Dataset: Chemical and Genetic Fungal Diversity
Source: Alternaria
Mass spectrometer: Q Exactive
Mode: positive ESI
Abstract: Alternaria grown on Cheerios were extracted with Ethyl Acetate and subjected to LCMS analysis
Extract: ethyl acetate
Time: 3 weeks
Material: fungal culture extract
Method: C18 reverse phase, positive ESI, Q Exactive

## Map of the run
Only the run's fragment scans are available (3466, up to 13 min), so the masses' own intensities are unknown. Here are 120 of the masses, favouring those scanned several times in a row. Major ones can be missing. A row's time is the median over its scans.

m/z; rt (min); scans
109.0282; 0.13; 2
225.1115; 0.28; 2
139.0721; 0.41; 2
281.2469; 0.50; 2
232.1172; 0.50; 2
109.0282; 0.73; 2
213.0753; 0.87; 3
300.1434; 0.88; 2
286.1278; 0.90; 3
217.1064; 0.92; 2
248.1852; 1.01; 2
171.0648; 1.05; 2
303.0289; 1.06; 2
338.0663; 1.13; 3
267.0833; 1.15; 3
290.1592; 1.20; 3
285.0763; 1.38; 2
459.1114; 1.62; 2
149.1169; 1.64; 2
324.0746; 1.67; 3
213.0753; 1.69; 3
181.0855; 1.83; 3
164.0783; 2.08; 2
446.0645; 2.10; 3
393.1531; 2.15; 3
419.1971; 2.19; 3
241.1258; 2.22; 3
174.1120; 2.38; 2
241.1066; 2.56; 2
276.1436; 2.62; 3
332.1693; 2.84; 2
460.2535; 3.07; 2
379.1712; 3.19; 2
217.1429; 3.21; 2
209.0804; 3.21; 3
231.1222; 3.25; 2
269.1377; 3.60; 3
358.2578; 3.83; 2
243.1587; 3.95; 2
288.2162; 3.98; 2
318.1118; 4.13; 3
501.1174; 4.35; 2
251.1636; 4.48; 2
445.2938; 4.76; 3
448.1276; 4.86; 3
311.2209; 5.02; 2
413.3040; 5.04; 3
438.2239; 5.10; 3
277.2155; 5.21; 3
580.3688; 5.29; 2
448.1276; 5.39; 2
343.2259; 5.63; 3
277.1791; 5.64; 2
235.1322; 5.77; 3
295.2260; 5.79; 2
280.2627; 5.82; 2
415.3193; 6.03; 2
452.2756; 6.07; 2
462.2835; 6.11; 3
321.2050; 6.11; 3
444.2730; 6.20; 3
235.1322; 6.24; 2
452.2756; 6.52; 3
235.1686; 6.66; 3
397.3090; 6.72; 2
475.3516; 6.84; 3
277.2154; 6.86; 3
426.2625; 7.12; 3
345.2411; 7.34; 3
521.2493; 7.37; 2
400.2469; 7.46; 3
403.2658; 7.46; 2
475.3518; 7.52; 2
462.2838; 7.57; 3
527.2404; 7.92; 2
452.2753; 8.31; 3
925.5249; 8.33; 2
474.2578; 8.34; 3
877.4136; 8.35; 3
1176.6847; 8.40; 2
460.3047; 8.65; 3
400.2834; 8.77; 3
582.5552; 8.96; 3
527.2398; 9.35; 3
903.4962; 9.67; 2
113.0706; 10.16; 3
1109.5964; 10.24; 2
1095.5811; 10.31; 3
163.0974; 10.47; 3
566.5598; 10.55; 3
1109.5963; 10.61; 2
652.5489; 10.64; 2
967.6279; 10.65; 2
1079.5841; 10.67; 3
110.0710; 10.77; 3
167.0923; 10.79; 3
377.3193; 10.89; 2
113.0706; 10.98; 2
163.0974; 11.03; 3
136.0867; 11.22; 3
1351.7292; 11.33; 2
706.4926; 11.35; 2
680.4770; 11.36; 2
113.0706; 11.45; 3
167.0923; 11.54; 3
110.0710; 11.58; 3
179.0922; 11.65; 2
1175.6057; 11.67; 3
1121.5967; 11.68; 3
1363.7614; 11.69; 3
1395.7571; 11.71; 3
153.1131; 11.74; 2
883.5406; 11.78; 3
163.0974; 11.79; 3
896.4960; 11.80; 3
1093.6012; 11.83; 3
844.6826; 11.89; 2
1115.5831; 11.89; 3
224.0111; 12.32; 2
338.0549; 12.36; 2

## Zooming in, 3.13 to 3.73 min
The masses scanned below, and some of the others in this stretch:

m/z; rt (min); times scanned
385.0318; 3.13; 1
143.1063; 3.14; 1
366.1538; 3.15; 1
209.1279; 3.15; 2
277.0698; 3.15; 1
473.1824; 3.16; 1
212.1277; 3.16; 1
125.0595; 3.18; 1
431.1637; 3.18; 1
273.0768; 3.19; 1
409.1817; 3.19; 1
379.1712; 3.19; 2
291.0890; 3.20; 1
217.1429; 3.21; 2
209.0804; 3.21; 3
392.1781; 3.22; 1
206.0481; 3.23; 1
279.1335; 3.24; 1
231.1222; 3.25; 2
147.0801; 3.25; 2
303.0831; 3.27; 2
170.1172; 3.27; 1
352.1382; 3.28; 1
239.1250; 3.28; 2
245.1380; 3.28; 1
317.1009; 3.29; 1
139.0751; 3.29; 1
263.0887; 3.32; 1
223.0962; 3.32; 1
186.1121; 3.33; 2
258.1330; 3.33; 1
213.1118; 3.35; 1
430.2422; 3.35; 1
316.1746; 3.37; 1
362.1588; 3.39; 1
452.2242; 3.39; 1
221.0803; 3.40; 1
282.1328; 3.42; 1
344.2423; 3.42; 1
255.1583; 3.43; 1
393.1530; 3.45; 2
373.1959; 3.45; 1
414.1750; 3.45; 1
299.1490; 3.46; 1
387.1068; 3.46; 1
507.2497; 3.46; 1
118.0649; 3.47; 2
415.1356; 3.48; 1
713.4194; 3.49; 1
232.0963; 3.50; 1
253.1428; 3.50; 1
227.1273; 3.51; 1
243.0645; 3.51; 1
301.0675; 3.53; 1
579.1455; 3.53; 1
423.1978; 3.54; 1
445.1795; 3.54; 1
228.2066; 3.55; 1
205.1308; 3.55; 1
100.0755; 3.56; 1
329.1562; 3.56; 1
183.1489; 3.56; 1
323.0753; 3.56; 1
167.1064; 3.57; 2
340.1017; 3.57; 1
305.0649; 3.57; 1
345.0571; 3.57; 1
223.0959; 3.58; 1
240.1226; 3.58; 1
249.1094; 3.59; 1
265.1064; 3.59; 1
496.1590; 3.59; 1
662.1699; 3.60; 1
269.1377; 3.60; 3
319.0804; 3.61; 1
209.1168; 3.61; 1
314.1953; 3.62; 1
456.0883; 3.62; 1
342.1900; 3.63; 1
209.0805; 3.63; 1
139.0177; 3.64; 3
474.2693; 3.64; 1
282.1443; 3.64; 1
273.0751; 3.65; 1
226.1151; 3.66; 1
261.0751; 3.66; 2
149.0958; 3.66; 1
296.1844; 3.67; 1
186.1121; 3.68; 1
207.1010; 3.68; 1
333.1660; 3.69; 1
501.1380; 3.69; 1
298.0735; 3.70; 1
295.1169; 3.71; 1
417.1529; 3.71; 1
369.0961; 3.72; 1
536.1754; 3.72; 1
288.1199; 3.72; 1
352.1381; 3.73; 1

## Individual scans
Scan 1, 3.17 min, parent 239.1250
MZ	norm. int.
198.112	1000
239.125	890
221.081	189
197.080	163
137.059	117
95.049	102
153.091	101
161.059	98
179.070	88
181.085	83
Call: Ion formula probably C11H20NaO4+. Another ion of the same compound would help confirm this.

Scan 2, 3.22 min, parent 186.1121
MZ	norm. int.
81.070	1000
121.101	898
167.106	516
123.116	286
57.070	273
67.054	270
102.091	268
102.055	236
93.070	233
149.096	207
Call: Ion C9H16NO3+, likely [M+H]+ of C9H15NO3; structure open. This scan alone may not settle the call.
Structure candidates for C9H15NO3 [M+H]+, most likely first: CC(=O)CC(=O)NC(=O)CC(C)C (in silico): 6%; 2-methyl-N-(3-oxobutanoyl)butanamide, CCC(C)C(=O)NC(=O)CC(C)=O: 5%; N-(3-oxobutanoyl)pentanamide, CCCCC(=O)NC(=O)CC(C)=O: 4%; other: 85%
Peak formulas, by exact mass: 57.070 C4H9+ (C5H7NO3 lost); 67.054 C5H7+ (C4H9NO3 lost); 81.070 C6H9+ (C3H7NO3 lost); 93.070 C7H9+ (C2H7NO3 lost); 102.055 C4H8NO2+ (C5H8O lost); 102.091 C5H12NO+ (C4H4O2 lost)

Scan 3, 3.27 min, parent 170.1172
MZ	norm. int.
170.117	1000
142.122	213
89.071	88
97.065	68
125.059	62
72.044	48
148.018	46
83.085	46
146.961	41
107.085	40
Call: Ion C9H16NO2+, likely [M+H]+ of C9H15NO2; structure open.
Peak formulas, by exact mass: 72.044 C3H6NO+ (C6H10O lost); 83.085 C6H11+ (C3H5NO2 lost); 97.065 C6H9O+ (C3H7NO lost); 107.085 C8H11+ (CH5NO2 lost); 125.059 C7H9O2+ (C2H7N lost); 142.122 C8H16NO+ (CO lost); 170.117 C9H16NO2+ (precursor)

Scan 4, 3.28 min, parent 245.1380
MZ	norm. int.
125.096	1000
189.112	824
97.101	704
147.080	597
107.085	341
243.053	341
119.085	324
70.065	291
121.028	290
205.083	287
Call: Low-mass fragments fit 125.096 C8H13O+, 107.085 C8H11+, 97.101 C7H13+, 70.065 C4H8N+. Possible markers: 70.065 (proline immonium).

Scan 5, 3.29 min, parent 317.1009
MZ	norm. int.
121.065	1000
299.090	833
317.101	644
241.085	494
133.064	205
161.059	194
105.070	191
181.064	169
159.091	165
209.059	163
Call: Ion C17H17O6+, likely [M+H]+ of C17H16O6; structure open.
Peak formulas, by exact mass: 105.070 C8H9+; 121.065 C8H9O+ (C9H8O5 lost); 133.064 C9H9O+ (C8H8O5 lost); 161.059 C10H9O2+ (C7H8O4 lost); 181.064 C13H9O+ (C4H8O5 lost); 209.059 C14H9O2+ (C3H8O4 lost); 241.085 C15H13O3+ (C2H4O3 lost); 299.090 C17H15O5+ (H2O lost); 317.101 C17H17O6+ (precursor)

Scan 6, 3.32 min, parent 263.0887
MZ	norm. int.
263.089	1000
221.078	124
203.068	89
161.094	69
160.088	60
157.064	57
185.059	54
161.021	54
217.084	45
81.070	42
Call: Ion C12H16NaO5+, likely [M+Na]+ of C12H16O5; structure open.
Peak formulas, by exact mass: 81.070 C6H9+ (C6H7NaO5 lost); 157.064 C11H9O+; 160.088 C11H12O+•; 161.021 C7H6NaO3+ (C5H10O2 lost); 161.094 C9H14NaO+ (C3H2O4 lost); 185.059 C12H9O2+; 203.068 C10H12NaO3+ (C2H4O2 lost); 221.078 C10H14NaO4+ (C2H2O lost); 263.089 C12H16NaO5+ (precursor)

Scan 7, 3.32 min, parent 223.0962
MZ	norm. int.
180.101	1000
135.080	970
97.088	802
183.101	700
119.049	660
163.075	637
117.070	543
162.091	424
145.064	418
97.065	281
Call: Mass differences fit C2H4O2 to 163.075. Low-mass fragments fit 135.080 C9H11O+, 117.070 C9H9+, 97.065 C6H9O+.

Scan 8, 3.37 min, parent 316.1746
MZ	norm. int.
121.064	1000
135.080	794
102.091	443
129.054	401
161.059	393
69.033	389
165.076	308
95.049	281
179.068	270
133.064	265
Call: Ion formula C15H26NO6+; adduct and structure open.
Peak formulas, by exact mass: 69.033 C4H5O+; 95.049 C6H7O+; 121.064 C8H9O+ (C7H17NO5 lost); 129.054 C6H9O3+ (C9H17NO3 lost); 133.064 C9H9O+; 135.080 C9H11O+ (C6H15NO5 lost); 161.059 C10H9O2+; 165.076 C6H13O5+ (C9H13NO lost)

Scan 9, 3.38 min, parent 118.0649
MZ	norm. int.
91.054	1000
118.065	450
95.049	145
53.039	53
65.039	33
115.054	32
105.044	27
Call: Ion formula C8H8N+; adduct and structure open.
Peak formulas, by exact mass: 53.039 C4H5+ (C4H3N lost); 91.054 C7H7+ (HCN lost); 118.065 C8H8N+ (precursor)

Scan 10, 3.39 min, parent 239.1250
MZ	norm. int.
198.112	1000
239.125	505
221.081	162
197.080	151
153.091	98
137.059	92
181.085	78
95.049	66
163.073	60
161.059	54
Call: Unknown.

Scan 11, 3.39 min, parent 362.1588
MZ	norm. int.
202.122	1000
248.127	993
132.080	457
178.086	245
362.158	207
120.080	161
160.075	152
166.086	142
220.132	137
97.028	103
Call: Ion C19H24NO6+, likely [M+H]+ of C19H23NO6; structure open. Class: Carboxylic acids and derivatives.
Peak formulas, by exact mass: 97.028 C5H5O2+; 120.080 C8H10N+; 132.080 C9H10N+; 160.075 C10H10NO+; 166.086 C9H12NO2+ (C10H12O4 lost); 178.086 C10H12NO2+ (C9H12O4 lost); 202.122 C13H16NO+ (C6H8O5 lost); 220.132 C13H18NO2+ (C6H6O4 lost); 248.127 C14H18NO3+ (C5H6O3 lost); 362.158 C19H24NO6+ (precursor)

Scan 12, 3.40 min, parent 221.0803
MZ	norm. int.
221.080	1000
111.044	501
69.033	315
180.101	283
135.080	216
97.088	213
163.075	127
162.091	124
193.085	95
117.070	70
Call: Ion formula C12H13O4+; adduct and structure open.
Peak formulas, by exact mass: 69.033 C4H5O+ (C8H8O3 lost); 111.044 C6H7O2+ (C6H6O2 lost); 117.070 C9H9+ (C3H4O4 lost); 135.080 C9H11O+ (C3H2O3 lost); 163.075 C10H11O2+ (C2H2O2 lost); 193.085 C11H13O3+ (CO lost); 221.080 C12H13O4+ (precursor)

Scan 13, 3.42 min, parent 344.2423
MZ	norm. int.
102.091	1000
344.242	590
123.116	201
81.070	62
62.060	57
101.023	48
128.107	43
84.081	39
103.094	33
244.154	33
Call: Ion C18H34NO5+, likely [M+H]+ of C18H33NO5; structure open. Class: Fatty Acyls.
Structure candidates for C18H33NO5 [M+H]+, most likely first: CCCOC(=O)CCC(=O)OC1CC(C)(C)N(CCO)C(C)(C)C1 (in silico): 7%; CC(C)OC(=O)CCC(=O)OC1CC(C)(C)N(CCO)C(C)(C)C1 (in silico): 4%; other: 89%
Peak formulas, by exact mass: 62.060 C2H8NO+; 81.070 C6H9+; 101.023 C4H5O3+; 102.091 C5H12NO+; 123.116 C9H15+; 128.107 C7H14NO+; 344.242 C18H34NO5+ (precursor)

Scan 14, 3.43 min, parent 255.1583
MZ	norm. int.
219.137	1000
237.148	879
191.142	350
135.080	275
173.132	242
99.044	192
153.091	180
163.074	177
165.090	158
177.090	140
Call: Ion formula C14H23O4+; adduct and structure open.
Peak formulas, by exact mass: 99.044 C5H7O2+ (C9H16O2 lost); 135.080 C9H11O+ (C5H12O3 lost); 153.091 C9H13O2+ (C5H10O2 lost); 165.090 C10H13O2+ (C4H10O2 lost); 173.132 C13H17+; 177.090 C11H13O2+; 191.142 C13H19O+ (CH2O2 + H2O lost); 219.137 C14H19O2+ (2 H2O lost); 237.148 C14H21O3+ (H2O lost)

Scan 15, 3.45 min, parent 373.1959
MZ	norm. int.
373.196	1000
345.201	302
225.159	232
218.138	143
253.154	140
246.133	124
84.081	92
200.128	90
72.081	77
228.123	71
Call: Ion C17H29N2O7+, likely [M+H]+ of C17H28N2O7; structure open.
Peak formulas, by exact mass: 72.081 C4H10N+; 84.081 C5H10N+; 200.128 C10H18NO3+ (C7H11NO4 lost); 218.138 C10H20NO4+ (C7H9NO3 lost); 225.159 C12H21N2O2+ (C5H8O5 lost); 228.123 C11H18NO4+ (C6H11NO3 lost); 246.133 C11H20NO5+ (C6H9NO2 lost); 253.154 C13H21N2O3+ (C4H8O4 lost); 345.201 C16H29N2O6+ (CO lost); 373.196 C17H29N2O7+ (precursor)

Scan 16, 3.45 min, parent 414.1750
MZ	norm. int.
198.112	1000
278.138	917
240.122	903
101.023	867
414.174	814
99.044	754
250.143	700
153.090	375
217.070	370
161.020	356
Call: Ion formula C19H28NO9+; adduct and structure open.
Peak formulas, by exact mass: 99.044 C5H7O2+; 101.023 C4H5O3+; 153.090 C9H13O2+; 198.112 C10H16NO3+; 217.070 C9H13O6+ (C10H15NO3 lost); 240.122 C12H18NO4+ (C7H10O5 lost); 250.143 C14H20NO3+ (C5H8O6 lost); 278.138 C15H20NO4+ (C4H8O5 lost); 414.174 C19H28NO9+ (precursor)

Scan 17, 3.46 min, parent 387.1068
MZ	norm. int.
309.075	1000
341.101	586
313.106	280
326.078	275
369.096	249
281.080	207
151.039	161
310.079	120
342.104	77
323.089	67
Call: Ion C20H19O8+, likely [M+H]+ of C20H18O8; structure open.
Peak formulas, by exact mass: 151.039 C8H7O3+; 281.080 C17H13O4+ (C3H6O4 lost); 309.075 C18H13O5+ (C2H6O3 lost); 313.106 C18H17O5+ (C2H2O3 lost); 323.089 C19H15O5+ (CH2O2 + H2O lost); 326.078 C18H14O6+•; 341.101 C19H17O6+ (CH2O2 lost); 369.096 C20H17O7+ (H2O lost)

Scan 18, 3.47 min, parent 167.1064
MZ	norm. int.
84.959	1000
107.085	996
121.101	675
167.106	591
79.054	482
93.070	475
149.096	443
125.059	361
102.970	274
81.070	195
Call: Ion formula C10H15O2+; adduct and structure open.
Peak formulas, by exact mass: 79.054 C6H7+ (C4H8O2 lost); 81.070 C6H9+ (C4H6O2 lost); 93.070 C7H9+ (C3H6O2 lost); 107.085 C8H11+ (C2H4O2 lost); 121.101 C9H13+ (CH2O2 lost); 125.059 C7H9O2+ (C3H6 lost); 149.096 C10H13O+ (H2O lost); 167.106 C10H15O2+ (precursor)

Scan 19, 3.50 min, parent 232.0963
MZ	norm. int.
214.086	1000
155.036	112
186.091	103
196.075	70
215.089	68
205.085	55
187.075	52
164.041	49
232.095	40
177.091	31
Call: Ion C13H14NO3+, likely [M+H]+ of C13H13NO3; structure open.
Peak formulas, by exact mass: 186.091 C12H12NO+ (CH2O2 lost); 187.075 C12H11O2+ (CH3NO lost); 196.075 C13H10NO+ (2 H2O lost); 205.085 C12H13O3+ (HCN lost); 214.086 C13H12NO2+ (H2O lost); 232.095 C13H14NO3+ (precursor)

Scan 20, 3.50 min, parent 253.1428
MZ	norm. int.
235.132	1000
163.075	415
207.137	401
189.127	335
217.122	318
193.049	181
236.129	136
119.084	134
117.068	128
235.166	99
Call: Level 3: related to the [M+H]+ ion of 9a-hydroxy-3,4a,5-trimethyl-5,6,7,8,8a,9-hexahydro-4H-benzo[f][1]benzofuran-2-one, CC1=C2CC3(C)C(C)CCCC3CC2(O)OC1=O, with +O -CH2 (+1.9793 Da). 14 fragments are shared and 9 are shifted. Ion C14H21O4+, neutral C14H20O4. Treat the relationship as a lead only.
Peak formulas, by exact mass: 163.075 C10H11O2+ (C4H10O2 lost); 189.127 C13H17O+ (CH2O2 + H2O lost); 207.137 C13H19O2+ (CH2O2 lost); 217.122 C14H17O2+ (2 H2O lost); 235.132 C14H19O3+ (H2O lost)

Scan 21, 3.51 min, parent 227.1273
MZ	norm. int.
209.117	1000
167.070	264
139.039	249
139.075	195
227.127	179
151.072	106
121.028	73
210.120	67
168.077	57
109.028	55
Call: Ion C12H19O4+, likely [M+H]+ of C12H18O4; structure open. Class: Pyrans.
Structure candidates for C12H18O4 [M+H]+, most likely first: Scopupyrone, COc1cc(C(C)CC(C)O)oc(=O)c1C: 31%; other: 69%
Peak formulas, by exact mass: 109.028 C6H5O2+ (C6H14O2 lost); 121.028 C7H5O2+; 139.039 C7H7O3+ (C5H12O lost); 139.075 C8H11O2+ (C4H8O2 lost); 167.070 C9H11O3+ (C3H8O lost); 209.117 C12H17O3+ (H2O lost); 227.127 C12H19O4+ (precursor)

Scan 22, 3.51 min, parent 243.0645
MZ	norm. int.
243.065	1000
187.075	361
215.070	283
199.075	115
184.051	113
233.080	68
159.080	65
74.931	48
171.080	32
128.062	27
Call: Ion formula C14H11O4+; adduct and structure open.
Peak formulas, by exact mass: 159.080 C11H11O+ (C3O3 lost); 171.080 C12H11O+ (C2O3 lost); 184.051 C12H8O2+•; 187.075 C12H11O2+ (C2O2 lost); 199.075 C13H11O2+ (CO2 lost); 215.070 C13H11O3+ (CO lost); 243.065 C14H11O4+ (precursor)

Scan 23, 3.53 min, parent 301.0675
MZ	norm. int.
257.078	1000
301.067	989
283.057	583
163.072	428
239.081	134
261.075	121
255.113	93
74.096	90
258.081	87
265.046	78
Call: Ion C14H14NaO6+, likely [M+Na]+ of C14H14O6; structure open.
Structure candidates for C14H14O6 [M+Na]+, most likely first: Alternarienonic acid, COc1cc(O)c(C(=O)O)c(C2=C(C)CC(O)C2=O)c1: 11%; COc1cc(O)c2c(c1)C(C(=O)O)=C(C)CC(O)C2=O: 3%; other: 86%
Peak formulas, by exact mass: 257.078 C13H14NaO4+ (CO2 lost); 261.075 C14H13O5+ (HNaO lost); 283.057 C14H12NaO5+ (H2O lost); 301.067 C14H14NaO6+ (precursor)

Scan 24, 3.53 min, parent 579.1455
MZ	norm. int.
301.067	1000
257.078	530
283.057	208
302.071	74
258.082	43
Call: Elutes with scan 23, and together they fit one molecule, C14H14O6, as [M+Na]+ there and [2M+Na]+ here. So this ion is probably C28H28NaO12+.
Peak formulas, by exact mass: 257.078 C13H14NaO4+; 283.057 C14H12NaO5+; 301.067 C14H14NaO6+

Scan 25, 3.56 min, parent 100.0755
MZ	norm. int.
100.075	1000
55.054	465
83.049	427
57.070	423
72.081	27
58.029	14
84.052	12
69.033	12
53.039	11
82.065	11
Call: Ion formula C5H10NO+; adduct and structure open.
Peak formulas, by exact mass: 55.054 C4H7+ (CH3NO lost); 57.070 C4H9+ (HNCO lost); 72.081 C4H10N+ (CO lost); 83.049 C5H7O+ (NH3 lost); 100.075 C5H10NO+ (precursor)

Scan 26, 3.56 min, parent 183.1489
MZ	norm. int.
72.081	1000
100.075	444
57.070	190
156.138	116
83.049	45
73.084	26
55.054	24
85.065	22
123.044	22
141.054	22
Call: Ion formula C10H19N2O+; adduct and structure open.
Peak formulas, by exact mass: 57.070 C4H9+ (C6H10N2O lost); 72.081 C4H10N+ (C6H9NO lost); 83.049 C5H7O+ (C5H12N2 lost); 100.075 C5H10NO+ (C5H9N lost); 156.138 C9H18NO+ (HCN lost)

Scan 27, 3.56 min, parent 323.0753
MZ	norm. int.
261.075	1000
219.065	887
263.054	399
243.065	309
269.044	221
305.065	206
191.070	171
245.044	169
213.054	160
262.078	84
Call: Ion formula C15H15O8+; adduct and structure open.
Peak formulas, by exact mass: 191.070 C11H11O3+ (C4H4O5 lost); 213.054 C13H9O3+ (C2H6O5 lost); 219.065 C12H11O4+ (C3H4O4 lost); 243.065 C14H11O4+ (CH4O4 lost); 245.044 C13H9O5+ (C2H6O3 lost); 261.075 C14H13O5+ (CH2O3 lost); 263.054 C13H11O6+ (C2H4O2 lost); 269.044 C15H9O5+ (3 H2O lost); 305.065 C15H13O7+ (H2O lost)

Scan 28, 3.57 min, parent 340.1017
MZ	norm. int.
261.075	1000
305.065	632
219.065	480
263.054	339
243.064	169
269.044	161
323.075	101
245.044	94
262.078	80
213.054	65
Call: Ion formula C15H18NO8+; adduct and structure open.
Peak formulas, by exact mass: 213.054 C13H9O3+; 219.065 C12H11O4+ (C3H7NO4 lost); 243.064 C14H11O4+; 245.044 C13H9O5+; 261.075 C14H13O5+ (CH5NO3 lost); 263.054 C13H11O6+ (C2H7NO2 lost); 269.044 C15H9O5+; 305.065 C15H13O7+ (H2O + NH3 lost); 323.075 C15H15O8+ (NH3 lost)

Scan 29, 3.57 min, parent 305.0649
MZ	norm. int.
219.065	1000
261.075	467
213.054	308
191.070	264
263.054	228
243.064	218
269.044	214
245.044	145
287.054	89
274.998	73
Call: Ion formula C15H13O7+; adduct and structure open.
Peak formulas, by exact mass: 191.070 C11H11O3+ (C4H2O4 lost); 213.054 C13H9O3+ (C2H4O4 lost); 219.065 C12H11O4+ (C3H2O3 lost); 243.064 C14H11O4+ (CH2O3 lost); 245.044 C13H9O5+ (C2H4O2 lost); 261.075 C14H13O5+ (CO2 lost); 263.054 C13H11O6+ (C2H2O lost); 269.044 C15H9O5+ (2 H2O lost); 287.054 C15H11O6+ (H2O lost)

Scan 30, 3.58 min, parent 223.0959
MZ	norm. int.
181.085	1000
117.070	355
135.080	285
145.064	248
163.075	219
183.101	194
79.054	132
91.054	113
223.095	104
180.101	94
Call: Ion formula C12H15O4+; adduct and structure open.
Peak formulas, by exact mass: 79.054 C6H7+ (C6H8O4 lost); 91.054 C7H7+ (C5H8O4 lost); 117.070 C9H9+ (C3H6O4 lost); 135.080 C9H11O+ (C3H4O3 lost); 145.064 C10H9O+ (C2H6O3 lost); 163.075 C10H11O2+ (C2H4O2 lost); 181.085 C10H13O3+ (C2H2O lost); 223.095 C12H15O4+ (precursor)

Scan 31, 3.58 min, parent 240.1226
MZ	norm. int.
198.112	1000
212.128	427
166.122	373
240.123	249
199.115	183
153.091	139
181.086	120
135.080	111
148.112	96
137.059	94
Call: Ion formula C12H18NO4+; adduct and structure open.
Peak formulas, by exact mass: 135.080 C9H11O+ (C3H7NO3 lost); 137.059 C8H9O2+ (C4H9NO2 lost); 148.112 C10H14N+ (C2H4O4 lost); 153.091 C9H13O2+ (C3H5NO2 lost); 166.122 C10H16NO+ (C2H2O3 lost); 181.086 C10H13O3+ (C2H5NO lost); 198.112 C10H16NO3+ (C2H2O lost); 212.128 C11H18NO3+ (CO lost); 240.123 C12H18NO4+ (precursor)

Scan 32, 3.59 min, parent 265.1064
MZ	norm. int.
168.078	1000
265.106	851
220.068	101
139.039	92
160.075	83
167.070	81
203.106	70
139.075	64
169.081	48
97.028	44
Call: Ion formula C14H17O5+; adduct and structure open.
Peak formulas, by exact mass: 97.028 C5H5O2+ (C9H12O3 lost); 139.039 C7H7O3+ (C7H10O2 lost); 139.075 C8H11O2+ (C6H6O3 lost); 167.070 C9H11O3+ (C5H6O2 lost); 168.078 C9H12O3+•; 203.106 C13H15O2+ (CH2O3 lost); 265.106 C14H17O5+ (precursor)

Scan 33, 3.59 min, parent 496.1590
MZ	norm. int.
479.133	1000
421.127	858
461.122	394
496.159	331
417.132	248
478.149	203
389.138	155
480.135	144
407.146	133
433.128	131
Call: Ion formula C26H26NO9+; adduct and structure open.
Peak formulas, by exact mass: 389.138 C24H21O5+ (C2H5NO4 lost); 407.146 C24H23O6+ (C2H3NO3 lost); 417.132 C25H21O6+ (CH5NO3 lost); 421.127 C24H21O7+ (C2H5NO2 lost); 433.128 C25H21O7+ (CH5NO2 lost); 461.122 C26H21O8+ (H2O + NH3 lost); 478.149 C26H24NO8+ (H2O lost); 479.133 C26H23O9+ (NH3 lost); 496.159 C26H26NO9+ (precursor)

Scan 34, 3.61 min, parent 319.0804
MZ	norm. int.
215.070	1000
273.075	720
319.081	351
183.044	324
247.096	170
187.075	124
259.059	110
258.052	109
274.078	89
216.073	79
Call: Ion C16H15O7+, likely [M+H]+ of C16H14O7; structure open.
Structure candidates for C16H14O7 [M+H]+, most likely first: COc1cc(C=O)cc(-c2cc(C(=O)O)cc(OC)c2O)c1O (in silico): 11%; other: 89%
Peak formulas, by exact mass: 183.044 C12H7O2+ (C4H8O5 lost); 187.075 C12H11O2+ (C4H4O5 lost); 215.070 C13H11O3+ (C3H4O4 lost); 247.096 C14H15O4+ (C2O3 lost); 258.052 C14H10O5+•; 259.059 C14H11O5+ (C2H4O2 lost); 273.075 C15H13O5+ (CH2O2 lost); 319.081 C16H15O7+ (precursor)

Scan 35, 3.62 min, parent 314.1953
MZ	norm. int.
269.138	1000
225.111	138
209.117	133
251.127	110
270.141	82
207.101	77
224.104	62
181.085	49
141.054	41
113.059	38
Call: Ion formula C16H28NO5+; adduct and structure open.
Peak formulas, by exact mass: 141.054 C7H9O3+ (C9H19NO2 lost); 181.085 C10H13O3+ (C6H15NO2 lost); 209.117 C12H17O3+ (C4H11NO2 lost); 225.111 C12H17O4+ (C4H11NO lost); 251.127 C14H19O4+; 269.138 C14H21O5+ (C2H7N lost)

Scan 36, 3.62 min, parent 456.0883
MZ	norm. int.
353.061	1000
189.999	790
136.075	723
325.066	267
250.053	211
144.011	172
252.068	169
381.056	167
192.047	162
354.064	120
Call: Ion C18H22N3O7S2+, likely [M+H]+ of C18H21N3O7S2; structure open. Class: Carboxylic acids and derivatives.
Peak formulas, by exact mass: 136.075 C8H10NO+; 144.011 C5H6NO2S+; 192.047 C10H10NOS+; 250.053 C12H12NO3S+; 252.068 C12H14NO3S+; 325.066 C14H17N2O3S2+ (C4H5NO4 lost); 353.061 C15H17N2O4S2+ (C3H5NO3 lost); 381.056 C16H17N2O5S2+ (C2H5NO2 lost)

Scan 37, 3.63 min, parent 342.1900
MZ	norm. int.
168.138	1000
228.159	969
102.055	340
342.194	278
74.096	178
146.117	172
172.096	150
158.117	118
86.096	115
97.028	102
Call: Ion formula probably C17H28NO6+.
Peak formulas, by exact mass: 74.096 C4H12N+; 86.096 C5H12N+; 97.028 C5H5O2+; 102.055 C4H8NO2+; 146.117 C7H16NO2+ (C10H12O4 lost); 158.117 C8H16NO2+ (C9H12O4 lost); 168.138 C10H18NO+ (C7H10O5 lost); 172.096 C8H14NO3+ (C9H14O3 lost); 228.159 C12H22NO3+ (C5H6O3 lost); 342.194 C17H28NO6+ (precursor)

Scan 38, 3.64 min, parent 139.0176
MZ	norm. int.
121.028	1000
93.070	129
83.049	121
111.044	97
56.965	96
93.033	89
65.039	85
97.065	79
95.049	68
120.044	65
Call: Low-mass fragments fit 65.039 C5H5+.

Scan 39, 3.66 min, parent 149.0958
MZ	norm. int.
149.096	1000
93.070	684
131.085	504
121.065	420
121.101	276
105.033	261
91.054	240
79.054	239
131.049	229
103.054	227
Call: Ion formula C10H13O+; adduct and structure open.
Peak formulas, by exact mass: 79.054 C6H7+ (C4H6O lost); 91.054 C7H7+ (C3H6O lost); 93.070 C7H9+ (C3H4O lost); 103.054 C8H7+ (C2H6O lost); 105.033 C7H5O+ (C3H8 lost); 121.065 C8H9O+ (C2H4 lost); 121.101 C9H13+ (CO lost); 131.085 C10H11+ (H2O lost); 149.096 C10H13O+ (precursor)

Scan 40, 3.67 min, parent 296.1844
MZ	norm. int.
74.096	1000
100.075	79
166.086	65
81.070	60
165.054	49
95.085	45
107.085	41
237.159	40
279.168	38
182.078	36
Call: Ion formula C16H26NO4+; adduct and structure open.
Peak formulas, by exact mass: 74.096 C4H12N+; 81.070 C6H9+; 95.085 C7H11+; 100.075 C5H10NO+ (C11H16O3 lost); 107.085 C8H11+ (C8H15NO4 lost); 165.054 C9H9O3+ (C7H17NO lost); 166.086 C9H12NO2+ (C7H14O2 lost)

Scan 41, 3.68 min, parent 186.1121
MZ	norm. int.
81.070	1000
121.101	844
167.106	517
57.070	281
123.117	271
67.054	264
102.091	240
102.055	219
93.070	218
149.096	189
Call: Ion C9H16NO3+, likely [M+H]+ of C9H15NO3; structure open. This scan alone may not settle the call.
Structure candidates for C9H15NO3 [M+H]+, most likely first: CC(=O)CC(=O)NC(=O)CC(C)C (in silico): 6%; 2-methyl-N-(3-oxobutanoyl)butanamide, CCC(C)C(=O)NC(=O)CC(C)=O: 5%; N-(3-oxobutanoyl)pentanamide, CCCCC(=O)NC(=O)CC(C)=O: 4%; other: 85%
Peak formulas, by exact mass: 57.070 C4H9+ (C5H7NO3 lost); 67.054 C5H7+ (C4H9NO3 lost); 81.070 C6H9+ (C3H7NO3 lost); 93.070 C7H9+ (C2H7NO3 lost); 102.055 C4H8NO2+ (C5H8O lost); 102.091 C5H12NO+ (C4H4O2 lost)

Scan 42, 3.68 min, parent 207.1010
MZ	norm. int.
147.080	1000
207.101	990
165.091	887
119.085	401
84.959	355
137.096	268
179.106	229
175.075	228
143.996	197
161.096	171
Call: Ion formula C12H15O3+; adduct and structure open.
Peak formulas, by exact mass: 119.085 C9H11+ (C3H4O3 lost); 137.096 C9H13O+ (C3H2O2 lost); 147.080 C10H11O+ (C2H4O2 lost); 161.096 C11H13O+ (CH2O2 lost); 165.091 C10H13O2+ (C2H2O lost); 175.075 C11H11O2+ (CH4O lost); 179.106 C11H15O2+ (CO lost); 207.101 C12H15O3+ (precursor)

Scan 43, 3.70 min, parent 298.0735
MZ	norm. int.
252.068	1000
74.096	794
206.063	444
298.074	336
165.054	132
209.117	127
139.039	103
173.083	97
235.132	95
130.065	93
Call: Ion C13H16NO5S+, likely [M+H]+ of C13H15NO5S; structure open.
Peak formulas, by exact mass: 130.065 C9H8N+ (C4H8O5S lost); 139.039 C7H7O3+ (C6H9NO2S lost); 165.054 C9H9O3+ (C4H7NO2S lost); 206.063 C11H12NOS+ (C2H4O4 lost); 252.068 C12H14NO3S+ (CH2O2 lost); 298.074 C13H16NO5S+ (precursor)

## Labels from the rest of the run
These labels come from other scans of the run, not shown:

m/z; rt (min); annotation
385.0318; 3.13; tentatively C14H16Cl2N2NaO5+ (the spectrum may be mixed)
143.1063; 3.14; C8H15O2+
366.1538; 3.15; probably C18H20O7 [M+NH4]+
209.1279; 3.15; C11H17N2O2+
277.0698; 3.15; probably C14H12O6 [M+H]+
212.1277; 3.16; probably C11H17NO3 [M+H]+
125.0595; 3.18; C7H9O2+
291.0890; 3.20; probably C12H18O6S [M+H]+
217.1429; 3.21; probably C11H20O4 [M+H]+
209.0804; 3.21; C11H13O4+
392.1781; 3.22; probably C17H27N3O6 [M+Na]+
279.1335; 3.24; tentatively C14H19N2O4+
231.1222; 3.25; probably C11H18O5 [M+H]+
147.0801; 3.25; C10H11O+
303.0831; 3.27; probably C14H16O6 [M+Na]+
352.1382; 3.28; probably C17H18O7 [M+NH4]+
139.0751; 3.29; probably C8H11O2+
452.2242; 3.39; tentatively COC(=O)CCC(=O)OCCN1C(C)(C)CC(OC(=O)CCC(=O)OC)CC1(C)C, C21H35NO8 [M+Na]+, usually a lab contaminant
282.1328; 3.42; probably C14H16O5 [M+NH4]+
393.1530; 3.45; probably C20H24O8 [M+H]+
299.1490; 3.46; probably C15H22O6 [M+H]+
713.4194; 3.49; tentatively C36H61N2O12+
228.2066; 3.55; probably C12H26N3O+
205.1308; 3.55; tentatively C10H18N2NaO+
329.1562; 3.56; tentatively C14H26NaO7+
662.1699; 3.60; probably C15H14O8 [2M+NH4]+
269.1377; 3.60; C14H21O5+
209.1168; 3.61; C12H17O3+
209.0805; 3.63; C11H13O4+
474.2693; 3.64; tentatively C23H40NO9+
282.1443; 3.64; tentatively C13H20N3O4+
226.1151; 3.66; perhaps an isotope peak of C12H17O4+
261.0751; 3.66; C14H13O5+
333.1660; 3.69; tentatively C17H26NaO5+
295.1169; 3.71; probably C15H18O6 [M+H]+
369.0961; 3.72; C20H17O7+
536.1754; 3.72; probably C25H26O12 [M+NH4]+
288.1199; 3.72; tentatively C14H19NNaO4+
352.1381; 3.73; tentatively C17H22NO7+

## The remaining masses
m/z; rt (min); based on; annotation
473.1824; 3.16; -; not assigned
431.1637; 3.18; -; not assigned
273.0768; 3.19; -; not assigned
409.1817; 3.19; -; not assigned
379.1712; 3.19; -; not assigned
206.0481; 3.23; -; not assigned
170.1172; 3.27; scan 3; probably C9H15NO2 [M+H]+
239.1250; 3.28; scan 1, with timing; probably [M+Na]+ of the molecule that gives 217.1429 (C11H20O4)
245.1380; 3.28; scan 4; not assigned
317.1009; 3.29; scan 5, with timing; probably [M+H-H2O]+ of the molecule that gives 352.1382 (C17H18O7)
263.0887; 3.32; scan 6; probably C12H16O5 [M+Na]+
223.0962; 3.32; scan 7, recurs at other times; not assigned (perhaps background, or a peak's tail)
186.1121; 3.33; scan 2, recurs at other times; probably C9H15NO3 [M+H]+ (perhaps background, or a peak's tail)
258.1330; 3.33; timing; probably [M+NH4]+ of the molecule that gives 263.0887 (C12H16O5)
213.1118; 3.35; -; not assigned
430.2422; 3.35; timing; probably [M+H]+ of the molecule that gives 452.2242 (C21H35NO8), usually a lab contaminant
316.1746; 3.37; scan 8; C15H26NO6+
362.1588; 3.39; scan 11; probably C19H23NO6 [M+H]+
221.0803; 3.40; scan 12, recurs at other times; C12H13O4+ (perhaps background, or a peak's tail)
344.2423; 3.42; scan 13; probably C18H33NO5 [M+H]+
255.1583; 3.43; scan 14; C14H23O4+
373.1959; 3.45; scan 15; probably C17H28N2O7 [M+H]+
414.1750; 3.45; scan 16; C19H28NO9+
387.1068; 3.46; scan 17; probably C20H18O8 [M+H]+
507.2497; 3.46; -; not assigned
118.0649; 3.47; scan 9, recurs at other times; C8H8N+ (perhaps background, or a peak's tail)
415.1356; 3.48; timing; probably [M+Na]+ of the molecule that gives 393.1530 (C20H24O8)
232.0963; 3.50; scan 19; probably C13H13NO3 [M+H]+
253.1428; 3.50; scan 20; probably C14H20O4 [M+H]+
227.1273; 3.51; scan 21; probably C12H18O4 [M+H]+
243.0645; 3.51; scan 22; C14H11O4+
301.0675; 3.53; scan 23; probably C14H14O6 [M+Na]+
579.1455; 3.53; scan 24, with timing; probably [2M+Na]+ of the molecule that gives 301.0675 (C14H14O6)
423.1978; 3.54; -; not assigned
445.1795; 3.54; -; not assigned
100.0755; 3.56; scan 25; C5H10NO+
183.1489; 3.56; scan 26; C10H19N2O+
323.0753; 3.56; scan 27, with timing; probably [M+H]+ of the molecule that gives 662.1699 (C15H14O8)
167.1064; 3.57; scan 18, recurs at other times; C10H15O2+ (perhaps background, or a peak's tail)
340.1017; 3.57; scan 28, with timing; probably [M+NH4]+ of the molecule that gives 662.1699 (C15H14O8)
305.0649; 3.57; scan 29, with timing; probably [M+H-H2O]+ of the molecule that gives 662.1699 (C15H14O8)
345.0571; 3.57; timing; probably [M+Na]+ of the molecule that gives 662.1699 (C15H14O8)
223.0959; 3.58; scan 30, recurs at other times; C12H15O4+ (perhaps background, or a peak's tail)
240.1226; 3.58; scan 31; C12H18NO4+
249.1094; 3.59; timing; probably [M+Na]+ of the molecule that gives 227.1273 (C12H18O4)
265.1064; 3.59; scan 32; C14H17O5+
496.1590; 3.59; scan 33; C26H26NO9+
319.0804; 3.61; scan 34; probably C16H14O7 [M+H]+
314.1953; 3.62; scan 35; C16H28NO5+
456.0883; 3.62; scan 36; probably C18H21N3O7S2 [M+H]+
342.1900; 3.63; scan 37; tentatively C17H28NO6+
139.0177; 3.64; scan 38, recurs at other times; not assigned (perhaps background, or a peak's tail)
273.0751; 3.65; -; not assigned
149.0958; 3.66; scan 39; C10H13O+
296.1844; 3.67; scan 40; C16H26NO4+
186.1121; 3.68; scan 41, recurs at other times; probably C9H15NO3 [M+H]+ (perhaps background, or a peak's tail)
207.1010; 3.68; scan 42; C12H15O3+
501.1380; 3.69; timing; probably [M+H-H2O]+ of the molecule that gives 536.1754 (C25H26O12)
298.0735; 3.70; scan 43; probably C13H15NO5S [M+H]+
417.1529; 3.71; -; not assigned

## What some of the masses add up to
- At 3.21 min, 2 masses probably come from one molecule, C11H20O4: 217.1429 [M+H]+ and 239.1250 [M+Na]+.
- At 3.28 min, 2 masses probably come from one molecule, C17H18O7: 352.1382 [M+NH4]+ and 317.1009 [M+H-H2O]+.
- At 3.32 min, 2 masses probably come from one molecule, C12H16O5: 263.0887 [M+Na]+ and 258.1330 [M+NH4]+.
- At 3.39 min, 2 masses probably come from one molecule, tentatively COC(=O)CCC(=O)OCCN1C(C)(C)CC(OC(=O)CCC(=O)OC)CC1(C)C (C21H35NO8), usually a lab contaminant: 452.2242 [M+Na]+ and 430.2422 [M+H]+.
- At 3.45 min, 2 masses probably come from one molecule, C20H24O8: 393.1530 [M+H]+ and 415.1356 [M+Na]+.
- At 3.51 min, 2 masses probably come from one molecule, C12H18O4: 227.1273 [M+H]+ and 249.1094 [M+Na]+.
- At 3.53 min, 2 masses probably come from one molecule, C14H14O6: 301.0675 [M+Na]+ and 579.1455 [2M+Na]+.
- At 3.60 min, 5 masses probably come from one molecule, C15H14O8: 662.1699 [2M+NH4]+, 323.0753 [M+H]+, 345.0571 [M+Na]+, 340.1017 [M+NH4]+ and 305.0649 [M+H-H2O]+.
- At 3.72 min, 2 masses probably come from one molecule, C25H26O12: 536.1754 [M+NH4]+ and 501.1380 [M+H-H2O]+.